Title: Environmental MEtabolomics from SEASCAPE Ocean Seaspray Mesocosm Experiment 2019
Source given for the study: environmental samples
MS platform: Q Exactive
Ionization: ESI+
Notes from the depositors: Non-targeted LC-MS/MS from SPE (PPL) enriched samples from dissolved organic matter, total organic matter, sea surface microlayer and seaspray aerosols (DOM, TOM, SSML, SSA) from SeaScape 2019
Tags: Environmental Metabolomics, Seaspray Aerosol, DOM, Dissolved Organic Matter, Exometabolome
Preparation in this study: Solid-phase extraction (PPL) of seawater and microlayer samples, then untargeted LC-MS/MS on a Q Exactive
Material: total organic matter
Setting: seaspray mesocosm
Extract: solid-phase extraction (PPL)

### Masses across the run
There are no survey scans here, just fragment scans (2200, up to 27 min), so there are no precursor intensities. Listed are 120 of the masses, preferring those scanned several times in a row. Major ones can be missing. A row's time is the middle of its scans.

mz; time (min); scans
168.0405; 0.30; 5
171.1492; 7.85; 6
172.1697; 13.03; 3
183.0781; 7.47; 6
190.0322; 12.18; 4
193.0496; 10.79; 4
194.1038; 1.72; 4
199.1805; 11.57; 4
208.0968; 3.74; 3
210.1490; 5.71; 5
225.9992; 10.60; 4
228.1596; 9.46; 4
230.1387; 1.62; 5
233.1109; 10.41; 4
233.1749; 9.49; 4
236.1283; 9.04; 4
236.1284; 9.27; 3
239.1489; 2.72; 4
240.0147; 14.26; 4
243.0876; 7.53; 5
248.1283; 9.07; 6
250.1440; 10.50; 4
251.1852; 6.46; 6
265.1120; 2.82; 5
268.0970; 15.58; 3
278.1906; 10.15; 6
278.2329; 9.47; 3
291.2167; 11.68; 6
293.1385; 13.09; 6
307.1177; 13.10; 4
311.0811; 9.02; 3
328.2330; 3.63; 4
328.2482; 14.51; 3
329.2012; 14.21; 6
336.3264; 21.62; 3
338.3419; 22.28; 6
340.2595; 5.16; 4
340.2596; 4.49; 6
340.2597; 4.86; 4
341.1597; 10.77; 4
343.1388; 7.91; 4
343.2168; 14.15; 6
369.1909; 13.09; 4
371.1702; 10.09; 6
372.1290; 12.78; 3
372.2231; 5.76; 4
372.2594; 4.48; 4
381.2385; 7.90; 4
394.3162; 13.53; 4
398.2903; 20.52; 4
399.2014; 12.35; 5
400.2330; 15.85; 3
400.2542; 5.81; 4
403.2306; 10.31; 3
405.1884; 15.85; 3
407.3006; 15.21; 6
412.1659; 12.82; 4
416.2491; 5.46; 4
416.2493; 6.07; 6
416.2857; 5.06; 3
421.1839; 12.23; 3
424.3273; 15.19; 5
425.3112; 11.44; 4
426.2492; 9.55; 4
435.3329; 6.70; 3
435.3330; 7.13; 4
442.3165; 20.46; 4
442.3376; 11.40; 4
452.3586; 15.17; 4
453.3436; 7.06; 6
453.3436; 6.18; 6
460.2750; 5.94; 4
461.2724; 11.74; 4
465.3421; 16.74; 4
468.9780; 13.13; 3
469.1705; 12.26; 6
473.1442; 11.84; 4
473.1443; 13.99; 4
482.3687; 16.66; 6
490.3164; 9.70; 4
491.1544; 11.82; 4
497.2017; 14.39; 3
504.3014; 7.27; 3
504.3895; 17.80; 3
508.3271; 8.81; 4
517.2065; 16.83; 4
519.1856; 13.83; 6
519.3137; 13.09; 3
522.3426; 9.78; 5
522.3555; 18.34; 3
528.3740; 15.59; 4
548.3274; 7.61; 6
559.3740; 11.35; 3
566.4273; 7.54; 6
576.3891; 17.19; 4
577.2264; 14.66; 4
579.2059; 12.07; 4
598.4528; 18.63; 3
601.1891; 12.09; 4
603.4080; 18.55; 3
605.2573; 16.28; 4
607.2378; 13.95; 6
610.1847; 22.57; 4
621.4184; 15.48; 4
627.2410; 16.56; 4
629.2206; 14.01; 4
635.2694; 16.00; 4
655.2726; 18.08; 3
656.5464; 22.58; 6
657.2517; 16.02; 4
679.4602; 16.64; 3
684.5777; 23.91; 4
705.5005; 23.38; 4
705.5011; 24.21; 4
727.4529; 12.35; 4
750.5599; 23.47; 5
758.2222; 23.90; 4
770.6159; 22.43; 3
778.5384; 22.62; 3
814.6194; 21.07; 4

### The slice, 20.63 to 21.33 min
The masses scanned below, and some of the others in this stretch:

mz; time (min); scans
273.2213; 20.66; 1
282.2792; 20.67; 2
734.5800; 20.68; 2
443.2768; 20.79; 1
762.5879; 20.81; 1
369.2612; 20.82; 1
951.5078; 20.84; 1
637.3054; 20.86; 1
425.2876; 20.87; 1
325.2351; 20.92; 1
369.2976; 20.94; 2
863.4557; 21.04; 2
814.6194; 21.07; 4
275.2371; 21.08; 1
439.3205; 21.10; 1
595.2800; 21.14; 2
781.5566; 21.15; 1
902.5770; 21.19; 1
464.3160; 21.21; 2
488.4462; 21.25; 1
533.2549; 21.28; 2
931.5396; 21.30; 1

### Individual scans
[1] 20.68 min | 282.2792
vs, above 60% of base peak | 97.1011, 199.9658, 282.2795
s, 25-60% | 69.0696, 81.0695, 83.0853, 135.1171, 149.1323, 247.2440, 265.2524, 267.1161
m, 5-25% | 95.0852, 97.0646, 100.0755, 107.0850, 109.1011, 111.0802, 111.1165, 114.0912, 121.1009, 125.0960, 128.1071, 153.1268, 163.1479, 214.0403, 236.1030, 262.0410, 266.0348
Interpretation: Ion formula C18H36NO+; adduct and structure open. Estimated probability 1.00.
Assigned peaks: 69.0696 = C5H9+; 81.0695 = C6H9+; 83.0853 = C6H11+ (C12H25NO lost); 95.0852 = C7H11+ (C11H25NO lost); 97.0646 = C6H9O+ (C12H27N lost); 97.1011 = C7H13+ (C11H23NO lost); 100.0755 = C5H10NO+ (C13H26 lost); 107.0850 = C8H11+; 109.1011 = C8H13+ (C10H23NO lost); 111.0802 = C7H11O+ (C11H25N lost); 111.1165 = C8H15+ (C10H21NO lost); 114.0912 = C6H12NO+ (C12H24 lost); 121.1009 = C9H13+; 125.0960 = C8H13O+ (C10H23N lost); 128.1071 = C7H14NO+ (C11H22 lost); 135.1171 = C10H15+; 149.1323 = C11H17+; 153.1268 = C10H17O+ (C8H19N lost); 265.2524 = C18H33O+ (NH3 lost); 282.2795 = C18H36NO+ precursor

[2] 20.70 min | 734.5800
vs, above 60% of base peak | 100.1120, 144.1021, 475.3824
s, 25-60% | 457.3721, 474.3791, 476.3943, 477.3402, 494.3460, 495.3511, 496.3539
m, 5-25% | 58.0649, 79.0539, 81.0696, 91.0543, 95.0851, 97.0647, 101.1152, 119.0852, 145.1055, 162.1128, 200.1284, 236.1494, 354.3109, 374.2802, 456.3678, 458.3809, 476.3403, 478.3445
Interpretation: Small ions: 162.1128 C7H16NO3+, 144.1021 C7H14NO2+, 119.0852 C9H11+, 100.1120 C6H14N+, 97.0647 C6H9O+, 95.0851 C7H11+, 91.0543 C7H7+, 81.0696 C6H9+, 79.0539 C6H7+, 58.0649 C3H8N+. No confident formula. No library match.

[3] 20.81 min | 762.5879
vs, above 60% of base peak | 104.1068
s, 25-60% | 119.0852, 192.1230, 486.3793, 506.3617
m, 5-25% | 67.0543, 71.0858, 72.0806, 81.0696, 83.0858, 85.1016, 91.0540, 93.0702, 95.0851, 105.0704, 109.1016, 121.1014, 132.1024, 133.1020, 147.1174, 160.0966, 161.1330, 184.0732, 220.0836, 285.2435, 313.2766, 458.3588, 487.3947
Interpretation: Small ions: 161.1330 C12H17+, 160.0966 C7H14NO3+, 147.1174 C11H15+, 132.1024 C6H14NO2+, 121.1014 C9H13+, 119.0852 C9H11+, 109.1016 C8H13+, 105.0704 C8H9+, 104.1068 C5H14NO+, 95.0851 C7H11+, 93.0702 C7H9+, 91.0540 C7H7+, 85.1016 C6H13+, 83.0858 C6H11+, 81.0696 C6H9+, 72.0806 C4H10N+, 71.0858 C5H11+, 67.0543 C5H7+. Often a marker: 104.1068 (choline), 91.0540 (benzyl or tropylium); isomers are possible. No confident formula. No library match.

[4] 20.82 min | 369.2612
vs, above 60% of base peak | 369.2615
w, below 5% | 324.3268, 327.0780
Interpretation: Ion formula C19H38NaO5+; adduct and structure open. Another ion of the same compound would help confirm this.

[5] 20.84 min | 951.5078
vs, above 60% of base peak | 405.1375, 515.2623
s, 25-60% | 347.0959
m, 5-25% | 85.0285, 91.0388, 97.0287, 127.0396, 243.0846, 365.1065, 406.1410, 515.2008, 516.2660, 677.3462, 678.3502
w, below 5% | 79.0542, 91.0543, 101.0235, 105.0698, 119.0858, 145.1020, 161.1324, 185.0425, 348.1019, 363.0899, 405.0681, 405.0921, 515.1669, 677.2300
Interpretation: Small ions: 97.0287 C5H5O2+, 91.0388 C3H7O3+, 85.0285 C4H5O2+. No confident formula. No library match.

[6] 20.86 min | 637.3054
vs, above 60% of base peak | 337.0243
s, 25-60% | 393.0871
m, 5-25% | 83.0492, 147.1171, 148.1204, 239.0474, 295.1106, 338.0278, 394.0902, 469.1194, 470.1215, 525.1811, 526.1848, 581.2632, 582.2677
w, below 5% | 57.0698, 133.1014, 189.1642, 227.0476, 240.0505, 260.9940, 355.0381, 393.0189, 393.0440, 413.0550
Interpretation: C33H51O8P2+; most likely C33H50O8P2 as [M+H]+. No structure assigned. Estimated probability 0.77.
Assigned peaks: 57.0698 = C4H9+; 83.0492 = C5H7O+; 147.1171 = C11H15+; 239.0474 = C11H12O4P+; 337.0243 = C11H15O8P2+; 393.0871 = C15H23O8P2+; 525.1811 = C25H35O8P2+ (C8H16 lost); 582.2677 = C33H44O5P2+•
Possible structures for C33H50O8P2 [M+H]+ (probability): CC(C)(C)c1ccc(OP2(=O)OCC3(CO2)COP(=O)(Oc2ccc(C(C)(C)C)cc2C(C)(C)C)OC3)c(C(C)(C)C)c1 (48%); none of these (52%)

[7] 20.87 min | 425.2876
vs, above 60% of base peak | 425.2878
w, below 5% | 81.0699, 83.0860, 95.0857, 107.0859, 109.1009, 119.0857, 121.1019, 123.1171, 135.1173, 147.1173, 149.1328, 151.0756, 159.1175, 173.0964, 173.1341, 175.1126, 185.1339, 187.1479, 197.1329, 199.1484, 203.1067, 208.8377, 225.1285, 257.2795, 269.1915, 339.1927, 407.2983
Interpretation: Tentative composition C22H42NaO6+. Another ion of the same compound would help confirm this. Estimated probability 0.81.
Assigned peaks: 81.0699 = C6H9+; 83.0860 = C6H11+; 95.0857 = C7H11+; 107.0859 = C8H11+; 109.1009 = C8H13+; 119.0857 = C9H11+; 121.1019 = C9H13+; 123.1171 = C9H15+; 135.1173 = C10H15+; 147.1173 = C11H15+; 149.1328 = C11H17+; 151.0756 = C9H11O2+; 159.1175 = C12H15+; 173.0964 = C12H13O+; 175.1126 = C12H15O+; 187.1479 = C14H19+; 197.1329 = C15H17+; 199.1484 = C15H19+; 203.1067 = C13H15O2+; 425.2878 = C22H42NaO6+ precursor

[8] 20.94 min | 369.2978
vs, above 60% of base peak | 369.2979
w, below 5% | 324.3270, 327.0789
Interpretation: Ion formula C20H42NaO4+; adduct and structure open. Another ion of the same compound would help confirm this.

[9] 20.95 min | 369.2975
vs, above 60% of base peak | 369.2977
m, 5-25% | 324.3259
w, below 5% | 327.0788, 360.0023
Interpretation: Ion formula C20H42NaO4+; adduct and structure open. Another ion of the same compound would help confirm this.

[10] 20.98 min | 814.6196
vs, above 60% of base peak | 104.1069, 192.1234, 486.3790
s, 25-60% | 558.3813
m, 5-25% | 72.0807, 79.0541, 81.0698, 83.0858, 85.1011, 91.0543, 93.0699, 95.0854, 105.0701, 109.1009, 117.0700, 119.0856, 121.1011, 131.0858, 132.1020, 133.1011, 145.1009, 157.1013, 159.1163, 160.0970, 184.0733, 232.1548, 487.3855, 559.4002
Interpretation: Small ions: 160.0970 C7H14NO3+, 159.1163 C12H15+, 157.1013 C12H13+, 145.1009 C11H13+, 133.1011 C10H13+, 132.1020 C6H14NO2+, 131.0858 C10H11+, 121.1011 C9H13+, 119.0856 C9H11+, 117.0700 C9H9+, 109.1009 C8H13+, 105.0701 C8H9+, 104.1069 C5H14NO+, 95.0854 C7H11+, 93.0699 C7H9+, 91.0543 C7H7+, 85.1011 C6H13+, 83.0858 C6H11+, 81.0698 C6H9+, 79.0541 C6H7+, 72.0807 C4H10N+. Often a marker: 104.1069 (choline), 91.0543 (benzyl or tropylium); isomers are possible. No confident formula. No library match.

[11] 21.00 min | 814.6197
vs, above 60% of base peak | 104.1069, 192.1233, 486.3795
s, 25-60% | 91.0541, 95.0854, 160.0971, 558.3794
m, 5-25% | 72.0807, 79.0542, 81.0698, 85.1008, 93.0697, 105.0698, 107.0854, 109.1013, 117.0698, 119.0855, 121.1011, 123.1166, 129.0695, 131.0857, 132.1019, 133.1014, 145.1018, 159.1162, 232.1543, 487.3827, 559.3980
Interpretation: Small ions: 160.0971 C7H14NO3+, 133.1014 C10H13+, 132.1019 C6H14NO2+, 131.0857 C10H11+, 129.0695 C10H9+, 123.1166 C9H15+, 121.1011 C9H13+, 119.0855 C9H11+, 117.0698 C9H9+, 109.1013 C8H13+, 107.0854 C8H11+, 105.0698 C8H9+, 104.1069 C5H14NO+, 95.0854 C7H11+, 93.0697 C7H9+, 91.0541 C7H7+, 85.1008 C6H13+, 81.0698 C6H9+, 79.0542 C6H7+, 72.0807 C4H10N+. Often a marker: 104.1069 (choline), 91.0541 (benzyl or tropylium); isomers are possible. No confident formula. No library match.

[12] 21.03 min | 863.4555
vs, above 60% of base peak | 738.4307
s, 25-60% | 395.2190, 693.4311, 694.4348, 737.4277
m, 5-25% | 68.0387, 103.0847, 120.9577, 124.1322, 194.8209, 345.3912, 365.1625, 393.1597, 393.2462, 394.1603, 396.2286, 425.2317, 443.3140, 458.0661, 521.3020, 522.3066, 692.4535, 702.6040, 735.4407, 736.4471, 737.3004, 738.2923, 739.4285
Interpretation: C47H68NaO13+; most likely C47H68O13 as [M+Na]+. No structure assigned. Another ion of the same compound would help confirm this. Estimated probability 0.89.
Assigned peaks: 393.1597 = C13H29O13+; 394.1603 = C18H27NaO8+•; 395.2190 = C23H32NaO4+; 396.2286 = C25H32O4+•; 425.2317 = C26H33O5+; 521.3020 = C34H42NaO3+; 737.4277 = C43H61O10+ (C4H7NaO3 lost); 738.4307 = C41H63NaO10+•; 739.4285 = C39H63O13+ (C8H5Na lost)

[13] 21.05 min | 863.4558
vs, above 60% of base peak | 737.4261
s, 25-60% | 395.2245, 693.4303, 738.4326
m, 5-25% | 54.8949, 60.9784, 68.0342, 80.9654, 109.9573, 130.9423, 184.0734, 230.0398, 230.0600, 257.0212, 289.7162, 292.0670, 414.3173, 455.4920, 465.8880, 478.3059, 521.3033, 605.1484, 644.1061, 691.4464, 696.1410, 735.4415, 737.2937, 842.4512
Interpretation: C47H68NaO13+; most likely C47H68O13 as [M+Na]+. No structure assigned. Another ion of the same compound would help confirm this. Estimated probability 0.86.
Assigned peaks: 521.3033 = C34H42NaO3+

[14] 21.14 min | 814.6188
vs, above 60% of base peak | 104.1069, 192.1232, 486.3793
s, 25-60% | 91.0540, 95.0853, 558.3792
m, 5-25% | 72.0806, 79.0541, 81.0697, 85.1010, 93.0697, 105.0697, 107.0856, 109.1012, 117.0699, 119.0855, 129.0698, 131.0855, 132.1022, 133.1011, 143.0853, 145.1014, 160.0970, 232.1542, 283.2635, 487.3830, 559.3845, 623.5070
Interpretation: Small ions: 160.0970 C7H14NO3+, 145.1014 C11H13+, 143.0853 C11H11+, 133.1011 C10H13+, 132.1022 C6H14NO2+, 131.0855 C10H11+, 129.0698 C10H9+, 119.0855 C9H11+, 117.0699 C9H9+, 109.1012 C8H13+, 107.0856 C8H11+, 105.0697 C8H9+, 104.1069 C5H14NO+, 95.0853 C7H11+, 93.0697 C7H9+, 91.0540 C7H7+, 85.1010 C6H13+, 81.0697 C6H9+, 79.0541 C6H7+, 72.0806 C4H10N+. Often a marker: 104.1069 (choline), 91.0540 (benzyl or tropylium); isomers are possible. No confident formula. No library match.

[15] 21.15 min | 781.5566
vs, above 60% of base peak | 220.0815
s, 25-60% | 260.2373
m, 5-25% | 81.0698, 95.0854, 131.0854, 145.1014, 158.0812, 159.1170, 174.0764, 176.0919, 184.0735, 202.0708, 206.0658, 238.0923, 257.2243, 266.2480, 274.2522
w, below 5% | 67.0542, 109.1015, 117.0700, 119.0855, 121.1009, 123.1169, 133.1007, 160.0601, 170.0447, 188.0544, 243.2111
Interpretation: Small ions: 174.0764 C7H12NO4+, 159.1170 C12H15+, 158.0812 C7H12NO3+, 145.1014 C11H13+, 131.0854 C10H11+, 95.0854 C7H11+, 81.0698 C6H9+. No confident formula. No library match.

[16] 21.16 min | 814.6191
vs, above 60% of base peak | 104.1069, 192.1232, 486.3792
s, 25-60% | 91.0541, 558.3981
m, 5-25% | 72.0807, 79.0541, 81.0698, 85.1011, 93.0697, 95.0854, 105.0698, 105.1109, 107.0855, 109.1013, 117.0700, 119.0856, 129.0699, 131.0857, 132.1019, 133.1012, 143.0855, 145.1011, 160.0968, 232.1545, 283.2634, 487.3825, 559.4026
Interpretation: Small ions: 160.0968 C7H14NO3+, 145.1011 C11H13+, 143.0855 C11H11+, 133.1012 C10H13+, 132.1019 C6H14NO2+, 131.0857 C10H11+, 129.0699 C10H9+, 119.0856 C9H11+, 117.0700 C9H9+, 109.1013 C8H13+, 107.0855 C8H11+, 105.0698 C8H9+, 104.1069 C5H14NO+, 95.0854 C7H11+, 93.0697 C7H9+, 91.0541 C7H7+, 85.1011 C6H13+, 81.0698 C6H9+, 79.0541 C6H7+, 72.0807 C4H10N+. Often a marker: 104.1069 (choline), 91.0541 (benzyl or tropylium); isomers are possible. No confident formula. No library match.

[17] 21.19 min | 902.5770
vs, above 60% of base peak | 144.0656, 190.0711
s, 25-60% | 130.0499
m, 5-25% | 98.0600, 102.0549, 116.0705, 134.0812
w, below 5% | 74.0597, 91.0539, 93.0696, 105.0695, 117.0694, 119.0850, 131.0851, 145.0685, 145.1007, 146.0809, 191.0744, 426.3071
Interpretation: Tentative composition C55H76N5O6+. Another ion of the same compound would help confirm this. Estimated probability 0.51.
Assigned peaks: 98.0600 = C5H8NO+; 102.0549 = C4H8NO2+; 116.0705 = C5H10NO2+; 130.0499 = C5H8NO3+; 134.0812 = C5H12NO3+; 144.0656 = C6H10NO3+; 190.0711 = C7H12NO5+

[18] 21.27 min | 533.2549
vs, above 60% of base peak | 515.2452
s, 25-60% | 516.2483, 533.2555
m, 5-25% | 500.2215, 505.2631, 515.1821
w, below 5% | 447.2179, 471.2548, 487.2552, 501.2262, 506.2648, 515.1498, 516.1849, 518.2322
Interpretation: Tentative composition C33H33N4O3+. Estimated probability 0.60.
Assigned peaks: 515.2452 = C33H31N4O2+ (H2O lost); 533.2555 = C33H33N4O3+ precursor

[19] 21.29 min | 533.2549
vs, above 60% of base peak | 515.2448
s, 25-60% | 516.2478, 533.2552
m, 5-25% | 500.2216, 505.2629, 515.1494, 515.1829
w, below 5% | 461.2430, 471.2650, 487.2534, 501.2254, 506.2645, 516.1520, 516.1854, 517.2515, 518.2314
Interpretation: C33H33N4O3+; most likely C33H32N4O3 as [M+H]+. No structure assigned. This scan alone may not settle the call. Estimated probability 0.75.
Assigned peaks: 515.2448 = C33H31N4O2+ (H2O lost); 533.2552 = C33H33N4O3+ precursor

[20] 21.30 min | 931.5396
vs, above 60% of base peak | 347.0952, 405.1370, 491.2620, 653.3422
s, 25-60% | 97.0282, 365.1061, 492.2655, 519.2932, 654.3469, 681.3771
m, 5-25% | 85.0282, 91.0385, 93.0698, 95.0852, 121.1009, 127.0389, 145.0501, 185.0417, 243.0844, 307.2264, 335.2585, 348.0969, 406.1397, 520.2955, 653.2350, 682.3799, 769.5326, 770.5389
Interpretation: Small ions: 127.0389 C6H7O3+, 121.1009 C9H13+, 97.0282 C5H5O2+, 95.0852 C7H11+, 93.0698 C7H9+, 91.0385 C3H7O3+, 85.0282 C4H5O2+. No confident formula. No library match.

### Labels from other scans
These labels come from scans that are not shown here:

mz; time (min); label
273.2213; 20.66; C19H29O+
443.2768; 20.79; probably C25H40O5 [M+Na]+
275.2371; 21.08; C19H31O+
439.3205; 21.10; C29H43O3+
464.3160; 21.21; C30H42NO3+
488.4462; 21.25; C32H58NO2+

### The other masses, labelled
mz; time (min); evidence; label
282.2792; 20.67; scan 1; C18H36NO+
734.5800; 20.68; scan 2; not assigned
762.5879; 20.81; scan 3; not assigned
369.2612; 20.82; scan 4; probably C19H38NaO5+
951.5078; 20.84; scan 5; not assigned
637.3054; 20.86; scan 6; probably C33H50O8P2 [M+H]+
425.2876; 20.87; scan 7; tentatively C22H42NaO6+
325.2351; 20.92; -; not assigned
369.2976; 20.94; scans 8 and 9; probably C20H42NaO4+
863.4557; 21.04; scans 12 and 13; probably C47H68O13 [M+Na]+
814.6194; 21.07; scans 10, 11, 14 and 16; not assigned
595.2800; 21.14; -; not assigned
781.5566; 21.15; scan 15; not assigned
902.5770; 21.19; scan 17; tentatively C55H76N5O6+
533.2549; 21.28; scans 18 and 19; probably C33H32N4O3 [M+H]+
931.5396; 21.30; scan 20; not assigned